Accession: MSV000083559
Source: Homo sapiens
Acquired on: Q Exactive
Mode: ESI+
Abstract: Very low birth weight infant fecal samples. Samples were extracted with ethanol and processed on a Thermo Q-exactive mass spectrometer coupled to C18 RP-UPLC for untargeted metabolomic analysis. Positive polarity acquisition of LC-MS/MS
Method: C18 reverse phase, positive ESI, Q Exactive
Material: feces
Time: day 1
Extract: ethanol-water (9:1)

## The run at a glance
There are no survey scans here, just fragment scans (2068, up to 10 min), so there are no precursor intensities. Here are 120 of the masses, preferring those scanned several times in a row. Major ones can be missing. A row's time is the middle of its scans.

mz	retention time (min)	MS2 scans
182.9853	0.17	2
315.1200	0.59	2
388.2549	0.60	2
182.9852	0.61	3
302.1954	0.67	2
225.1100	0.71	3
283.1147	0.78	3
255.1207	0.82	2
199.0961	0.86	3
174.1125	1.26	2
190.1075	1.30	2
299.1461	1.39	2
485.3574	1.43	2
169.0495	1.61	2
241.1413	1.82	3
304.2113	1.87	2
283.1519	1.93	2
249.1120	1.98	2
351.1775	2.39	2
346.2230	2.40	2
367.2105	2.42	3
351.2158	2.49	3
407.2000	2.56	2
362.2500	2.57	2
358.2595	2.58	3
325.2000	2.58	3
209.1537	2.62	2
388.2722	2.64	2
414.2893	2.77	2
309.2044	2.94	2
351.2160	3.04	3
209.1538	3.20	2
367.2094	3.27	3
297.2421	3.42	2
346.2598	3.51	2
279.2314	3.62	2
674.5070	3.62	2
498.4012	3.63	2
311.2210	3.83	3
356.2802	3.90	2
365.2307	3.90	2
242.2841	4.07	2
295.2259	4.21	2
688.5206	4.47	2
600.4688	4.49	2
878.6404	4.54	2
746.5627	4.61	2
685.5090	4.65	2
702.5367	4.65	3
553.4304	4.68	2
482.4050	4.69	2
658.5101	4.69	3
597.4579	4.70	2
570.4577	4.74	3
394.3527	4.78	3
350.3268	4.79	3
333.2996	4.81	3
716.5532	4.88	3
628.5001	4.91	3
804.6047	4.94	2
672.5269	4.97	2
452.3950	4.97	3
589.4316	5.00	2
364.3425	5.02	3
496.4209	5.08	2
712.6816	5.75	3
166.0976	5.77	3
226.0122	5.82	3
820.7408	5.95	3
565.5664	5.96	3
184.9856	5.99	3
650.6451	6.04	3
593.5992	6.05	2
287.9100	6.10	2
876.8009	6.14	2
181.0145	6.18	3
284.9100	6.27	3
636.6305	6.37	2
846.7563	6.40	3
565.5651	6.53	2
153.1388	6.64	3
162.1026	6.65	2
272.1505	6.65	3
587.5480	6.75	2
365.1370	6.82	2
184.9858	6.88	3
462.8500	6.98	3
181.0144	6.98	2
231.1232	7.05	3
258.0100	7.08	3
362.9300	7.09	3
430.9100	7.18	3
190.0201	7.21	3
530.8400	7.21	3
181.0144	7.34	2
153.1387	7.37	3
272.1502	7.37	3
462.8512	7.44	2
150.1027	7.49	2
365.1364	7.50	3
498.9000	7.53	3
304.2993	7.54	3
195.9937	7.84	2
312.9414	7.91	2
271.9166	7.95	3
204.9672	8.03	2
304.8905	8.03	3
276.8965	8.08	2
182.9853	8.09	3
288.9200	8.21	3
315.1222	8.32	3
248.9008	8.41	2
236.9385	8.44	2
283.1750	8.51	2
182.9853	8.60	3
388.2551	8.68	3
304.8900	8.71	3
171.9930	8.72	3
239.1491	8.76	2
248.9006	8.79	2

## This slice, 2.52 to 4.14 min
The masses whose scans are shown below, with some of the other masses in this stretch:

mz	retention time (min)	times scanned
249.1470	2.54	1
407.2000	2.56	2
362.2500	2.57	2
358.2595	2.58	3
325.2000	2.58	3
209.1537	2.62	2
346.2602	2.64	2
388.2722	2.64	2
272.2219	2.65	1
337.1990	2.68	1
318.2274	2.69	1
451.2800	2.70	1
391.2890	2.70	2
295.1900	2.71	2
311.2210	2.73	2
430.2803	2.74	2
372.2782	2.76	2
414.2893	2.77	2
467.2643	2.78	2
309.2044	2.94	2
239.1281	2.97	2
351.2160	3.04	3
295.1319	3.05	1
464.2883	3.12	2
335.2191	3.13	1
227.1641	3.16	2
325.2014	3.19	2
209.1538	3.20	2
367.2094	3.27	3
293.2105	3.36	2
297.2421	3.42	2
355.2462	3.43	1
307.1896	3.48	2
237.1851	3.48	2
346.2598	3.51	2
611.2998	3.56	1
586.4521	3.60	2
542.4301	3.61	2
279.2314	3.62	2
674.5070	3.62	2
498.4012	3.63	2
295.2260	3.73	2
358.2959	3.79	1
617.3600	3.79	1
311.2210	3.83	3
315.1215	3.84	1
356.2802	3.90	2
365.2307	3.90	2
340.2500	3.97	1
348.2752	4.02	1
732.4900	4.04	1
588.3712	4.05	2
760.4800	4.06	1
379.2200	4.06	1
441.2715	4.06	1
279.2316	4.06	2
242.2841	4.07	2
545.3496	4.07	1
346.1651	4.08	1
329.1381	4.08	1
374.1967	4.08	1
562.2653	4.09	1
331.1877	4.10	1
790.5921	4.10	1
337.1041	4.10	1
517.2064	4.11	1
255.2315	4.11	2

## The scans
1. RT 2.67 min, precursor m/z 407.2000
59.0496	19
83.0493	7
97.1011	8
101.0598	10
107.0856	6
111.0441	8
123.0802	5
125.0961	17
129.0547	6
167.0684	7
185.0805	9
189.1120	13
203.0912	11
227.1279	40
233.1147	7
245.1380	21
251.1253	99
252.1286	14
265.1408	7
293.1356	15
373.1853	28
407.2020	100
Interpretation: Candidate ion formulas, none certain: C17H31N2O9+ 0.13. Low-mass fragments fit 107.0856 C8H11+, 97.1011 C7H13+, 59.0496 C3H7O+.

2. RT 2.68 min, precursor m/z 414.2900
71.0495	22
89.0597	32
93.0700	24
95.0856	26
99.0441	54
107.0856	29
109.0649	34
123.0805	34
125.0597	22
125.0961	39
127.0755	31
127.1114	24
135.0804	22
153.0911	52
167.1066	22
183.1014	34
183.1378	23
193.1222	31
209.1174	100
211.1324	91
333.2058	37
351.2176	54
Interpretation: Low-mass fragments fit 107.0856 C8H11+, 95.0856 C7H11+, 93.0700 C7H9+, 89.0597 C4H9O2+.

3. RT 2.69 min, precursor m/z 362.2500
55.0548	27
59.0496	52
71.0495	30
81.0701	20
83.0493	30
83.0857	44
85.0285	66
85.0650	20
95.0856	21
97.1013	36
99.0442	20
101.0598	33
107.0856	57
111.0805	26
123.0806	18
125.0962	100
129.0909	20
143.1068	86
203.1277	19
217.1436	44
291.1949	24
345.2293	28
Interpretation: Low-mass fragments fit 107.0856 C8H11+, 97.1013 C7H13+, 95.0856 C7H11+, 85.0285 C4H5O2+, 83.0857 C6H11+, 81.0701 C6H9+, 59.0496 C3H7O+, 55.0548 C4H7+.

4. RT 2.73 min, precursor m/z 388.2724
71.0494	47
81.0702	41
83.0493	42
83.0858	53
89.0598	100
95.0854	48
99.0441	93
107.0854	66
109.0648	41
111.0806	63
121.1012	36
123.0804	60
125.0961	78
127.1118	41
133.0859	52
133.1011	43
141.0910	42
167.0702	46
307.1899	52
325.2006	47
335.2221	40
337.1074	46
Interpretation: Tentative composition C20H38NO6+.
Fragment ions: 71.0494 C4H7O+; 81.0702 C6H9+; 83.0493 C5H7O+; 83.0858 C6H11+; 89.0598 C4H9O2+; 95.0854 C7H11+; 99.0441 C5H7O2+; 107.0854 C8H11+; 109.0648 C7H9O+; 111.0806 C7H11O+; 121.1012 C9H13+; 123.0804 C8H11O+; 125.0961 C8H13O+; 127.1118 C8H15O+; 133.0859 C6H13O3+; 133.1011 C10H13+; 141.0910 C8H13O2+; 167.0702 C9H11O3+; 307.1899 C18H27O4+; 325.2006 C18H29O5+; 335.2221 C20H31O4+ loss of 2 H2O + NH3

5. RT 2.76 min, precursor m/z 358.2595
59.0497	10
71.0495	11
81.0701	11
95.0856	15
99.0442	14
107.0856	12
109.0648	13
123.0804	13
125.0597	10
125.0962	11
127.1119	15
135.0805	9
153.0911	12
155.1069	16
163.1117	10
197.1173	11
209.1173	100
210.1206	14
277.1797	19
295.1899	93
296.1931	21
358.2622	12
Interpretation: Ion C19H36NO5+, likely [M+NH4]+ of C19H32O5; structure open. This scan alone may not settle the call.
Fragment ions: 59.0497 C3H7O+; 71.0495 C4H7O+; 81.0701 C6H9+; 95.0856 C7H11+; 99.0442 C5H7O2+; 107.0856 C8H11+; 109.0648 C7H9O+; 123.0804 C8H11O+; 125.0597 C7H9O2+; 125.0962 C8H13O+; 127.1119 C8H15O+; 135.0805 C9H11O+; 153.0911 C9H13O2+; 155.1069 C9H15O2+; 163.1117 C11H15O+; 197.1173 C11H17O3+; 277.1797 C17H25O3+; 295.1899 C17H27O4+; 358.2622 C19H36NO5+ precursor

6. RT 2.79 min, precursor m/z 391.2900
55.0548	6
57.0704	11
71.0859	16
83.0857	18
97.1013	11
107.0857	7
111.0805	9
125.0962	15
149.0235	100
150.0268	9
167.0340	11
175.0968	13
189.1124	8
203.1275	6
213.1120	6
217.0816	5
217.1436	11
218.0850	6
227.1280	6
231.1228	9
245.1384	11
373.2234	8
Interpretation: Low-mass fragments fit 107.0857 C8H11+, 97.1013 C7H13+, 83.0857 C6H11+, 71.0859 C5H11+, 57.0704 C4H9+, 55.0548 C4H7+.

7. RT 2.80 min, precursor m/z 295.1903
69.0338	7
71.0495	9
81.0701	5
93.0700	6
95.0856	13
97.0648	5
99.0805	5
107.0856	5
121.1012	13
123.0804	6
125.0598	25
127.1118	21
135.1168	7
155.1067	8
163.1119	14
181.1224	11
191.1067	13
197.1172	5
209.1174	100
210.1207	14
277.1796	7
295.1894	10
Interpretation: Ion C17H27O4+, likely [M+H]+ of C17H26O4; structure open.
Fragment ions: 69.0338 C4H5O+; 71.0495 C4H7O+; 81.0701 C6H9+; 93.0700 C7H9+; 95.0856 C7H11+; 97.0648 C6H9O+; 99.0805 C6H11O+; 107.0856 C8H11+; 121.1012 C9H13+; 123.0804 C8H11O+; 125.0598 C7H9O2+; 127.1118 C8H15O+; 135.1168 C10H15+; 155.1067 C9H15O2+; 163.1119 C11H15O+; 181.1224 C11H17O2+; 191.1067 C12H15O2+; 197.1172 C11H17O3+ loss of C6H10O; 209.1174 C12H17O3+ loss of C5H10O; 277.1796 C17H25O3+ loss of H2O; 295.1894 C17H27O4+ precursor

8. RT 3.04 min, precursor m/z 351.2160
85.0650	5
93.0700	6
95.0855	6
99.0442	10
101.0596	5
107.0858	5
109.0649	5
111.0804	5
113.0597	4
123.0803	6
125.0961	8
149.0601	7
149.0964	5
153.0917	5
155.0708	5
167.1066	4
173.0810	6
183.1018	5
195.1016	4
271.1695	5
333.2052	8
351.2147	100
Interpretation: Tentative composition C20H31O5+. This scan alone may not settle the call.
Fragment ions: 85.0650 C5H9O+; 93.0700 C7H9+; 95.0855 C7H11+; 99.0442 C5H7O2+; 101.0596 C5H9O2+; 107.0858 C8H11+; 109.0649 C7H9O+; 111.0804 C7H11O+; 113.0597 C6H9O2+; 123.0803 C8H11O+; 125.0961 C8H13O+; 149.0601 C9H9O2+; 149.0964 C10H13O+; 153.0917 C9H13O2+; 155.0708 C8H11O3+; 167.1066 C10H15O2+; 173.0810 C8H13O4+; 183.1018 C10H15O3+; 195.1016 C11H15O3+; 271.1695 C18H23O2+; 333.2052 C20H29O4+ loss of H2O; 351.2147 C20H31O5+ precursor

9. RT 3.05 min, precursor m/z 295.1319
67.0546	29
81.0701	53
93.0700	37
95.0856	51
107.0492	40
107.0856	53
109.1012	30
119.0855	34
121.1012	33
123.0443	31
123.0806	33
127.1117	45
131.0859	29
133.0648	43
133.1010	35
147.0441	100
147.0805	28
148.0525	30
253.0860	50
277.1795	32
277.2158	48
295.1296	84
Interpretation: Candidate ion formulas, none certain: C19H19O3+ 0.51. If C19H19O3+: peaks explained: 253.0860 C16H13O3+, 147.0805 C10H11O+, 147.0441 C9H7O2+, 133.1010 C10H13+, 133.0648 C9H9O+, 131.0859 C10H11+, 123.0806 C8H11O+, 123.0443 C7H7O2+, 121.1012 C9H13+, 119.0855 C9H11+, 109.1012 C8H13+, 107.0856 C8H11+, 107.0492 C7H7O+, 95.0856 C7H11+, 93.0700 C7H9+, 81.0701 C6H9+, 67.0546 C5H7+. Losses from the precursor: C3H6 to 253.0860.

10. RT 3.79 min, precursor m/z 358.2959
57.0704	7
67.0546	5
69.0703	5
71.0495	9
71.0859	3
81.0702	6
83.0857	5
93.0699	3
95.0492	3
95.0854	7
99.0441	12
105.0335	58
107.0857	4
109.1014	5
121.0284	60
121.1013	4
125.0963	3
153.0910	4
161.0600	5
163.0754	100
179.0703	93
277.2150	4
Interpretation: Tentative composition C20H40NO4+. This scan alone may not settle the call.
Fragment ions: 57.0704 C4H9+; 67.0546 C5H7+; 69.0703 C5H9+; 71.0495 C4H7O+; 81.0702 C6H9+; 83.0857 C6H11+; 95.0854 C7H11+; 99.0441 C5H7O2+; 105.0335 C7H5O+; 107.0857 C8H11+; 109.1014 C8H13+; 121.0284 C7H5O2+; 153.0910 C9H13O2+; 163.0754 C10H11O2+

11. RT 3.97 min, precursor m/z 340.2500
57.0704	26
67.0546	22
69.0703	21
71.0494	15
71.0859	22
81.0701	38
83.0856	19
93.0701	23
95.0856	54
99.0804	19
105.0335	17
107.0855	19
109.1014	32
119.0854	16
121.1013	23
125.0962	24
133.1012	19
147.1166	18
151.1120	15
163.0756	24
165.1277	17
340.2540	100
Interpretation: Composition C19H34NO4+; not identified further. Another ion of the same compound would help confirm this.
Fragment ions: 57.0704 C4H9+; 67.0546 C5H7+; 69.0703 C5H9+; 71.0494 C4H7O+; 71.0859 C5H11+; 81.0701 C6H9+; 83.0856 C6H11+; 93.0701 C7H9+; 95.0856 C7H11+; 99.0804 C6H11O+; 105.0335 C7H5O+; 107.0855 C8H11+; 109.1014 C8H13+; 119.0854 C9H11+; 121.1013 C9H13+; 125.0962 C8H13O+; 133.1012 C10H13+; 147.1166 C11H15+; 151.1120 C10H15O+; 163.0756 C10H11O2+; 165.1277 C11H17O+

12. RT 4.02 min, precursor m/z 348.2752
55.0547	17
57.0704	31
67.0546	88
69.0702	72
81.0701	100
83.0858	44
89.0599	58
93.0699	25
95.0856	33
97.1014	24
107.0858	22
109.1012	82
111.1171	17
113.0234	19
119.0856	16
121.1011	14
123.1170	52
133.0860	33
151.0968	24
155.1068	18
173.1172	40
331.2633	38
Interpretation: Ion C18H38NO5+, likely [M+NH4]+ of C18H34O5; structure open.
Fragment ions: 55.0547 C4H7+; 57.0704 C4H9+; 67.0546 C5H7+; 69.0702 C5H9+; 81.0701 C6H9+; 83.0858 C6H11+; 93.0699 C7H9+; 95.0856 C7H11+; 97.1014 C7H13+; 107.0858 C8H11+; 109.1012 C8H13+; 111.1171 C8H15+; 113.0234 C5H5O3+; 119.0856 C9H11+; 121.1011 C9H13+; 123.1170 C9H15+; 151.0968 C6H15O4+; 155.1068 C9H15O2+; 173.1172 C9H17O3+

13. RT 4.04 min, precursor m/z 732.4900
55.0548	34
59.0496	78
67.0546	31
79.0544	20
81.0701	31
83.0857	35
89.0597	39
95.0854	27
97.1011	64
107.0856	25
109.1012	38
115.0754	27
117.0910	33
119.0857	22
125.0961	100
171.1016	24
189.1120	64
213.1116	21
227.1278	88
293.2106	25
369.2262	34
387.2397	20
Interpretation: Candidate ion formulas, none certain: C38H70NO12+ 0.16. Low-mass fragments fit 119.0857 C9H11+, 109.1012 C8H13+, 107.0856 C8H11+, 97.1011 C7H13+, 95.0854 C7H11+, 89.0597 C4H9O2+, 83.0857 C6H11+, 81.0701 C6H9+, 79.0544 C6H7+, 67.0546 C5H7+, 59.0496 C3H7O+, 55.0548 C4H7+.

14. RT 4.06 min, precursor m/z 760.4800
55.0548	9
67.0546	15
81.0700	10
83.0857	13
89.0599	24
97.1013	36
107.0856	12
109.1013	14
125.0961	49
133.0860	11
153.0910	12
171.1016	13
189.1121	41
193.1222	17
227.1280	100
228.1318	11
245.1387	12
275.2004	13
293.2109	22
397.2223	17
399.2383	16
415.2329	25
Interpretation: Ion C39H70NO13+, likely [M+NH4]+ of C39H66O13; structure open.
Fragment ions: 55.0548 C4H7+; 67.0546 C5H7+; 81.0700 C6H9+; 83.0857 C6H11+; 89.0599 C4H9O2+; 97.1013 C7H13+; 107.0856 C8H11+; 109.1013 C8H13+; 125.0961 C8H13O+; 133.0860 C6H13O3+; 153.0910 C9H13O2+; 171.1016 C9H15O3+; 189.1121 C9H17O4+; 193.1222 C12H17O2+; 227.1280 C12H19O4+; 245.1387 C12H21O5+; 275.2004 C18H27O2+; 293.2109 C18H29O3+; 397.2223 C21H33O7+; 399.2383 C21H35O7+; 415.2329 C21H35O8+

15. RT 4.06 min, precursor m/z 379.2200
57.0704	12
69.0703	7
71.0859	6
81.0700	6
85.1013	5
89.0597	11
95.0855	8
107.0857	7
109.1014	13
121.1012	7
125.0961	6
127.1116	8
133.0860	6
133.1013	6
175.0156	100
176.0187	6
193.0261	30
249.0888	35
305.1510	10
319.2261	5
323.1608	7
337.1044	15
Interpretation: Low-mass fragments fit 133.1013 C10H13+, 121.1012 C9H13+, 109.1014 C8H13+, 107.0857 C8H11+, 95.0855 C7H11+, 89.0597 C4H9O2+, 85.1013 C6H13+, 81.0700 C6H9+, 71.0859 C5H11+, 69.0703 C5H9+, 57.0704 C4H9+.

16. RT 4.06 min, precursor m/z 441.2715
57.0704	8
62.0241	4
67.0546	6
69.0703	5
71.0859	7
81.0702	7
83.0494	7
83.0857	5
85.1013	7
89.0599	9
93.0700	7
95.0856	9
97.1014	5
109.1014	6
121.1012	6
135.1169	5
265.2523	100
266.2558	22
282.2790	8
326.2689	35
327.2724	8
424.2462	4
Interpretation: Candidate ion formulas, none certain: C21H37N4O6+ 0.59. Top candidate: [M+H]+ of C21H36N4O6. If C21H37N4O6+: assigned product ions: 424.2462 C21H34N3O6+, 326.2689 C19H36NO3+, 282.2790 C18H36NO+, 265.2523 C18H33O+, 135.1169 C10H15+, 121.1012 C9H13+, 109.1014 C8H13+, 97.1014 C7H13+, 95.0856 C7H11+, 93.0700 C7H9+, 85.1013 C6H13+, 83.0857 C6H11+, 83.0494 C5H7O+, 81.0702 C6H9+, 71.0859 C5H11+, 69.0703 C5H9+, 67.0546 C5H7+, 62.0241 CH4NO2+, 57.0704 C4H9+.

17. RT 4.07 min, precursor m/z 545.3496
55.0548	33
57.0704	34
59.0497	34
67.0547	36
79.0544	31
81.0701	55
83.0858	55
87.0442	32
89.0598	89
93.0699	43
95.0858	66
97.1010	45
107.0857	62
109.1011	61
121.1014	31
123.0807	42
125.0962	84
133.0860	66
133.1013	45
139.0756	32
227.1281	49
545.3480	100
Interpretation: Tentative composition C32H49O7+. This scan alone may not settle the call.
Fragment ions: 55.0548 C4H7+; 57.0704 C4H9+; 59.0497 C3H7O+; 67.0547 C5H7+; 79.0544 C6H7+; 81.0701 C6H9+; 83.0858 C6H11+; 87.0442 C4H7O2+; 93.0699 C7H9+; 95.0858 C7H11+; 97.1010 C7H13+; 107.0857 C8H11+; 109.1011 C8H13+; 121.1014 C9H13+; 123.0807 C8H11O+; 125.0962 C8H13O+; 133.1013 C10H13+; 139.0756 C8H11O2+; 227.1281 C12H19O4+; 545.3480 C32H49O7+ precursor

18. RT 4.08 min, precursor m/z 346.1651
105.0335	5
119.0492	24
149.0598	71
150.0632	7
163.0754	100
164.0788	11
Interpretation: [M+NH4]+ of C19H20O5; a weak lead is 2-(2-benzoyloxyethoxy)ethyl 4-methylbenzoate, Cc1ccc(C(=O)OCCOCCOC(=O)c2ccccc2)cc1 or something close to it. Class: Benzene and substituted derivatives.
Ranked candidates for C19H20O5 [M+NH4]+: 2-(2-benzoyloxyethoxy)ethyl 4-methylbenzoate, Cc1ccc(C(=O)OCCOCCOC(=O)c2ccccc2)cc1 (0.39); Cc1cccc(C(=O)OCCOCCOC(=O)c2ccccc2)c1 (in silico) (0.04); other (0.57)
Fragment ions: 105.0335 C7H5O+; 119.0492 C8H7O+; 149.0598 C9H9O2+; 163.0754 C10H11O2+

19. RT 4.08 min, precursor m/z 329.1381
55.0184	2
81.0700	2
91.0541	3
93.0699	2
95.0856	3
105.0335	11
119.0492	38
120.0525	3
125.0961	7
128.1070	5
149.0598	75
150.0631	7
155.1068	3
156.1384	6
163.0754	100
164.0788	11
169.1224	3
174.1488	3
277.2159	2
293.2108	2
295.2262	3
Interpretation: Comes out with scan 18, and together they fit one molecule, C19H20O5, as [M+NH4]+ there and [M+H]+ here. [M+H]+ of C19H20O5; best candidate, uncertain: 2-(2-benzoyloxyethoxy)ethyl 4-methylbenzoate, Cc1ccc(C(=O)OCCOCCOC(=O)c2ccccc2)cc1.
Ranked candidates for C19H20O5 [M+H]+: 2-(2-benzoyloxyethoxy)ethyl 4-methylbenzoate, Cc1ccc(C(=O)OCCOCCOC(=O)c2ccccc2)cc1 (0.60); other (0.40)
Fragment ions: 105.0335 C7H5O+; 119.0492 C8H7O+; 125.0961 C8H13O+; 149.0598 C9H9O2+; 163.0754 C10H11O2+

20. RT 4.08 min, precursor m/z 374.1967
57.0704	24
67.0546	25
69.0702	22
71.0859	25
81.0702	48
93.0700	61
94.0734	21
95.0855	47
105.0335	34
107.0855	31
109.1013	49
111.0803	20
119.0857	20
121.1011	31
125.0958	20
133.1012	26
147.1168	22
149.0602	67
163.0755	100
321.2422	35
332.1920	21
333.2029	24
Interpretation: Candidate ion formulas, none certain: C21H28NO5+ 0.46. Low-mass fragments fit 147.1168 C11H15+, 133.1012 C10H13+, 121.1011 C9H13+, 119.0857 C9H11+, 109.1013 C8H13+, 107.0855 C8H11+, 95.0855 C7H11+, 93.0700 C7H9+, 81.0702 C6H9+, 71.0859 C5H11+, 69.0702 C5H9+, 67.0546 C5H7+, 57.0704 C4H9+.

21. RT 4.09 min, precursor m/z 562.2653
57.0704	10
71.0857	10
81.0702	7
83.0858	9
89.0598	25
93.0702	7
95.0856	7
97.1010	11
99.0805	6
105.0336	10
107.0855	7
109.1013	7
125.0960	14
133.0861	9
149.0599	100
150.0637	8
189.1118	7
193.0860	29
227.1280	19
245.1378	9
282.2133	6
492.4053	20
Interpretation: Tentative composition C29H40NO10+.
Fragment ions: 57.0704 C4H9+; 71.0857 C5H11+; 81.0702 C6H9+; 83.0858 C6H11+; 89.0598 C4H9O2+; 93.0702 C7H9+; 95.0856 C7H11+; 97.1010 C7H13+; 99.0805 C6H11O+; 105.0336 C7H5O+; 107.0855 C8H11+; 109.1013 C8H13+; 125.0960 C8H13O+; 133.0861 C6H13O3+; 149.0599 C9H9O2+; 189.1118 C9H17O4+; 193.0860 C11H13O3+; 227.1280 C12H19O4+; 245.1378 C12H21O5+

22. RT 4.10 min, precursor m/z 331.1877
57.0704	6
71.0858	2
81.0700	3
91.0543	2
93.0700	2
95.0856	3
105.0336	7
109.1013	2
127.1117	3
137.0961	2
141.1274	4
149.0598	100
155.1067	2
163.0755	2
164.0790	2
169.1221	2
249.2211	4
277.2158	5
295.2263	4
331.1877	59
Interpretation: [M+Na]+ of C18H28O4; best candidate, uncertain: 2-(2-heptoxyethoxy)ethyl benzoate, CCCCCCCOCCOCCOC(=O)c1ccccc1. This scan alone may not settle the call.
Ranked candidates for C18H28O4 [M+Na]+: 2-(2-heptoxyethoxy)ethyl benzoate, CCCCCCCOCCOCCOC(=O)c1ccccc1 (0.57); other (0.43)
Fragment ions: 57.0704 C4H9+; 105.0336 C7H5O+; 149.0598 C9H9O2+; 331.1877 C18H28NaO4+ precursor

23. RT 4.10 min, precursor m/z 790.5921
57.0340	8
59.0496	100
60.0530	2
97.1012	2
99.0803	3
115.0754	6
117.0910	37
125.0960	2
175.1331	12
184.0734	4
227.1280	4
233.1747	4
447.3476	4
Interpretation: [M+NH4]+ of C39H80O14, probably CC(O)COC(C)COC(C)COC(C)COC(C)COC(C)COC(C)COC(C)COC(C)COC(C)COC(C)COC(C)COC(C)CO. Class: Organooxygen compounds.
Ranked candidates for C39H80O14 [M+NH4]+: CC(O)COC(C)COC(C)COC(C)COC(C)COC(C)COC(C)COC(C)COC(C)COC(C)COC(C)COC(C)COC(C)CO (0.76); other (0.24)
Fragment ions: 57.0340 C3H5O+; 59.0496 C3H7O+; 115.0754 C6H11O2+; 117.0910 C6H13O2+; 175.1331 C9H19O3+

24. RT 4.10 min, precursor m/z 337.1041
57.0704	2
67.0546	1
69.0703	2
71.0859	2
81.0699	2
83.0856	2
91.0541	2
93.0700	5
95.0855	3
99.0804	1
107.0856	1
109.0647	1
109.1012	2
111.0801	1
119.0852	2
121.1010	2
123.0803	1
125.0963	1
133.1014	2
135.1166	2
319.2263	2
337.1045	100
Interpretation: Ion C18H18NaO5+, likely [M+Na]+ of C18H18O5; structure open.
Fragment ions: 57.0704 C4H9+; 67.0546 C5H7+; 69.0703 C5H9+; 71.0859 C5H11+; 81.0699 C6H9+; 83.0856 C6H11+; 91.0541 C7H7+; 93.0700 C7H9+; 95.0855 C7H11+; 99.0804 C6H11O+; 107.0856 C8H11+; 109.0647 C7H9O+; 109.1012 C8H13+; 111.0801 C7H11O+; 119.0852 C9H11+; 121.1010 C9H13+; 123.0803 C8H11O+; 125.0963 C8H13O+; 133.1014 C10H13+; 135.1166 C10H15+; 337.1045 C18H18NaO5+ precursor

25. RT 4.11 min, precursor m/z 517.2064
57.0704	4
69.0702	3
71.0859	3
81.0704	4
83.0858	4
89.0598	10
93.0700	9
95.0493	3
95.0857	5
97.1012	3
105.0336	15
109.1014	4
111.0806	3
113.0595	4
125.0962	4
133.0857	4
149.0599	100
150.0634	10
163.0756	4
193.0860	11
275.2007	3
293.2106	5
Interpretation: Tentative composition C27H33O10+.
Ranked candidates for C27H32O10 [M+H]+: O=C(CCCC(=O)OCCOCCOC(=O)c1ccccc1)OCCOCCOC(=O)c1ccccc1 (in silico) (0.11); other (0.89)
Fragment ions: 57.0704 C4H9+; 81.0704 C6H9+; 83.0858 C6H11+; 89.0598 C4H9O2+; 93.0700 C7H9+; 95.0857 C7H11+; 105.0336 C7H5O+; 109.1014 C8H13+; 113.0595 C6H9O2+; 125.0962 C8H13O+; 149.0599 C9H9O2+; 193.0860 C11H13O3+

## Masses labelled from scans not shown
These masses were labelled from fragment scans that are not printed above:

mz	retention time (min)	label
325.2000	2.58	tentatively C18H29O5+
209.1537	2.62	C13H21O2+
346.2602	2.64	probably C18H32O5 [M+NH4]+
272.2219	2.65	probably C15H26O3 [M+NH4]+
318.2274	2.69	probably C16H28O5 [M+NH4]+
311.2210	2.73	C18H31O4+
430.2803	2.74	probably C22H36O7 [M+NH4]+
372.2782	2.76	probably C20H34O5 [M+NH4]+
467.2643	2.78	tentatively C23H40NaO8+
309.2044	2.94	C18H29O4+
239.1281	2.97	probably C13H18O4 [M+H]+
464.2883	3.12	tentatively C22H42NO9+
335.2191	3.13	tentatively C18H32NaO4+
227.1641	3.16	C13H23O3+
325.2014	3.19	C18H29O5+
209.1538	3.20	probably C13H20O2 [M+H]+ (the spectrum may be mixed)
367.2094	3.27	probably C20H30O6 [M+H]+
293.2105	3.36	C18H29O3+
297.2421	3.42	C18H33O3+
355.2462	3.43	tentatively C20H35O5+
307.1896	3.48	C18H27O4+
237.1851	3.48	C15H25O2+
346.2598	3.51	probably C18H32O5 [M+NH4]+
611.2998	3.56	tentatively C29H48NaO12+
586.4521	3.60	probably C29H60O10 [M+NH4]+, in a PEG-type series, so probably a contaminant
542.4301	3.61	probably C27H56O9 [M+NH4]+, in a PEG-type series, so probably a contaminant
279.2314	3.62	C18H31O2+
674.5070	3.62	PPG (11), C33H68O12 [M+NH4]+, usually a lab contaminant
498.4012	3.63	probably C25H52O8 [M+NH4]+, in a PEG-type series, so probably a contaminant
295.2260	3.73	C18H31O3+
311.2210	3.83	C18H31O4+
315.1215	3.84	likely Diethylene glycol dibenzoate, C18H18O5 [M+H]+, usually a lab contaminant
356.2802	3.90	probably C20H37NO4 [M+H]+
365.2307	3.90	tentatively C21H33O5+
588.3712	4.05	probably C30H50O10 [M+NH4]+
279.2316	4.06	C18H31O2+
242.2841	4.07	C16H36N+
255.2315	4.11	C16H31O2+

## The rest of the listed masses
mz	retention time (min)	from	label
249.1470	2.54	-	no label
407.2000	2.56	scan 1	no label
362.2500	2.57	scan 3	no label
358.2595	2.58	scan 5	probably C19H32O5 [M+NH4]+
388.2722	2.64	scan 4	tentatively C20H38NO6+
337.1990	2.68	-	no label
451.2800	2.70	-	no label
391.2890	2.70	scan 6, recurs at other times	no label (perhaps background, or a peak's tail)
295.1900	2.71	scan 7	probably C17H26O4 [M+H]+
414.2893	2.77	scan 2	no label
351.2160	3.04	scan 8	tentatively C20H31O5+
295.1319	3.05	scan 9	no label
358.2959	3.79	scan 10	tentatively C20H40NO4+
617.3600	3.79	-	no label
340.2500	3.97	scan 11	probably C19H34NO4+
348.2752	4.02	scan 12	probably C18H34O5 [M+NH4]+
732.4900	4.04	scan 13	no label
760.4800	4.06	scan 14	probably C39H66O13 [M+NH4]+
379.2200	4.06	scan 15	no label
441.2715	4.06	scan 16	no label
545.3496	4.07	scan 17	tentatively C32H49O7+
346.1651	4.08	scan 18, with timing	probably [M+NH4]+ of the molecule that gives 329.1381 (tentatively 2-(2-benzoyloxyethoxy)ethyl 4-methylbenzoate), usually a lab contaminant
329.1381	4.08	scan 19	tentatively 2-(2-benzoyloxyethoxy)ethyl 4-methylbenzoate, C19H20O5 [M+H]+, usually a lab contaminant
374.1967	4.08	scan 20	no label
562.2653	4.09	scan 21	tentatively C29H40NO10+
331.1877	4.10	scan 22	tentatively 2-(2-heptoxyethoxy)ethyl benzoate, C18H28O4 [M+Na]+, usually a lab contaminant
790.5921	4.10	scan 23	likely CC(O)COC(C)COC(C)COC(C)COC(C)COC(C)COC(C)COC(C)COC(C)COC(C)COC(C)COC(C)COC(C)CO, C39H80O14 [M+NH4]+, usually a lab contaminant
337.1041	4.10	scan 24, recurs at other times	probably C18H18O5 [M+Na]+ (perhaps background, or a peak's tail)
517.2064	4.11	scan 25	tentatively C27H33O10+

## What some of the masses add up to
- At 4.08 min, 2 masses probably come from one molecule, tentatively 2-(2-benzoyloxyethoxy)ethyl 4-methylbenzoate (C19H20O5), usually a lab contaminant: 329.1381 [M+H]+ and 346.1651 [M+NH4]+.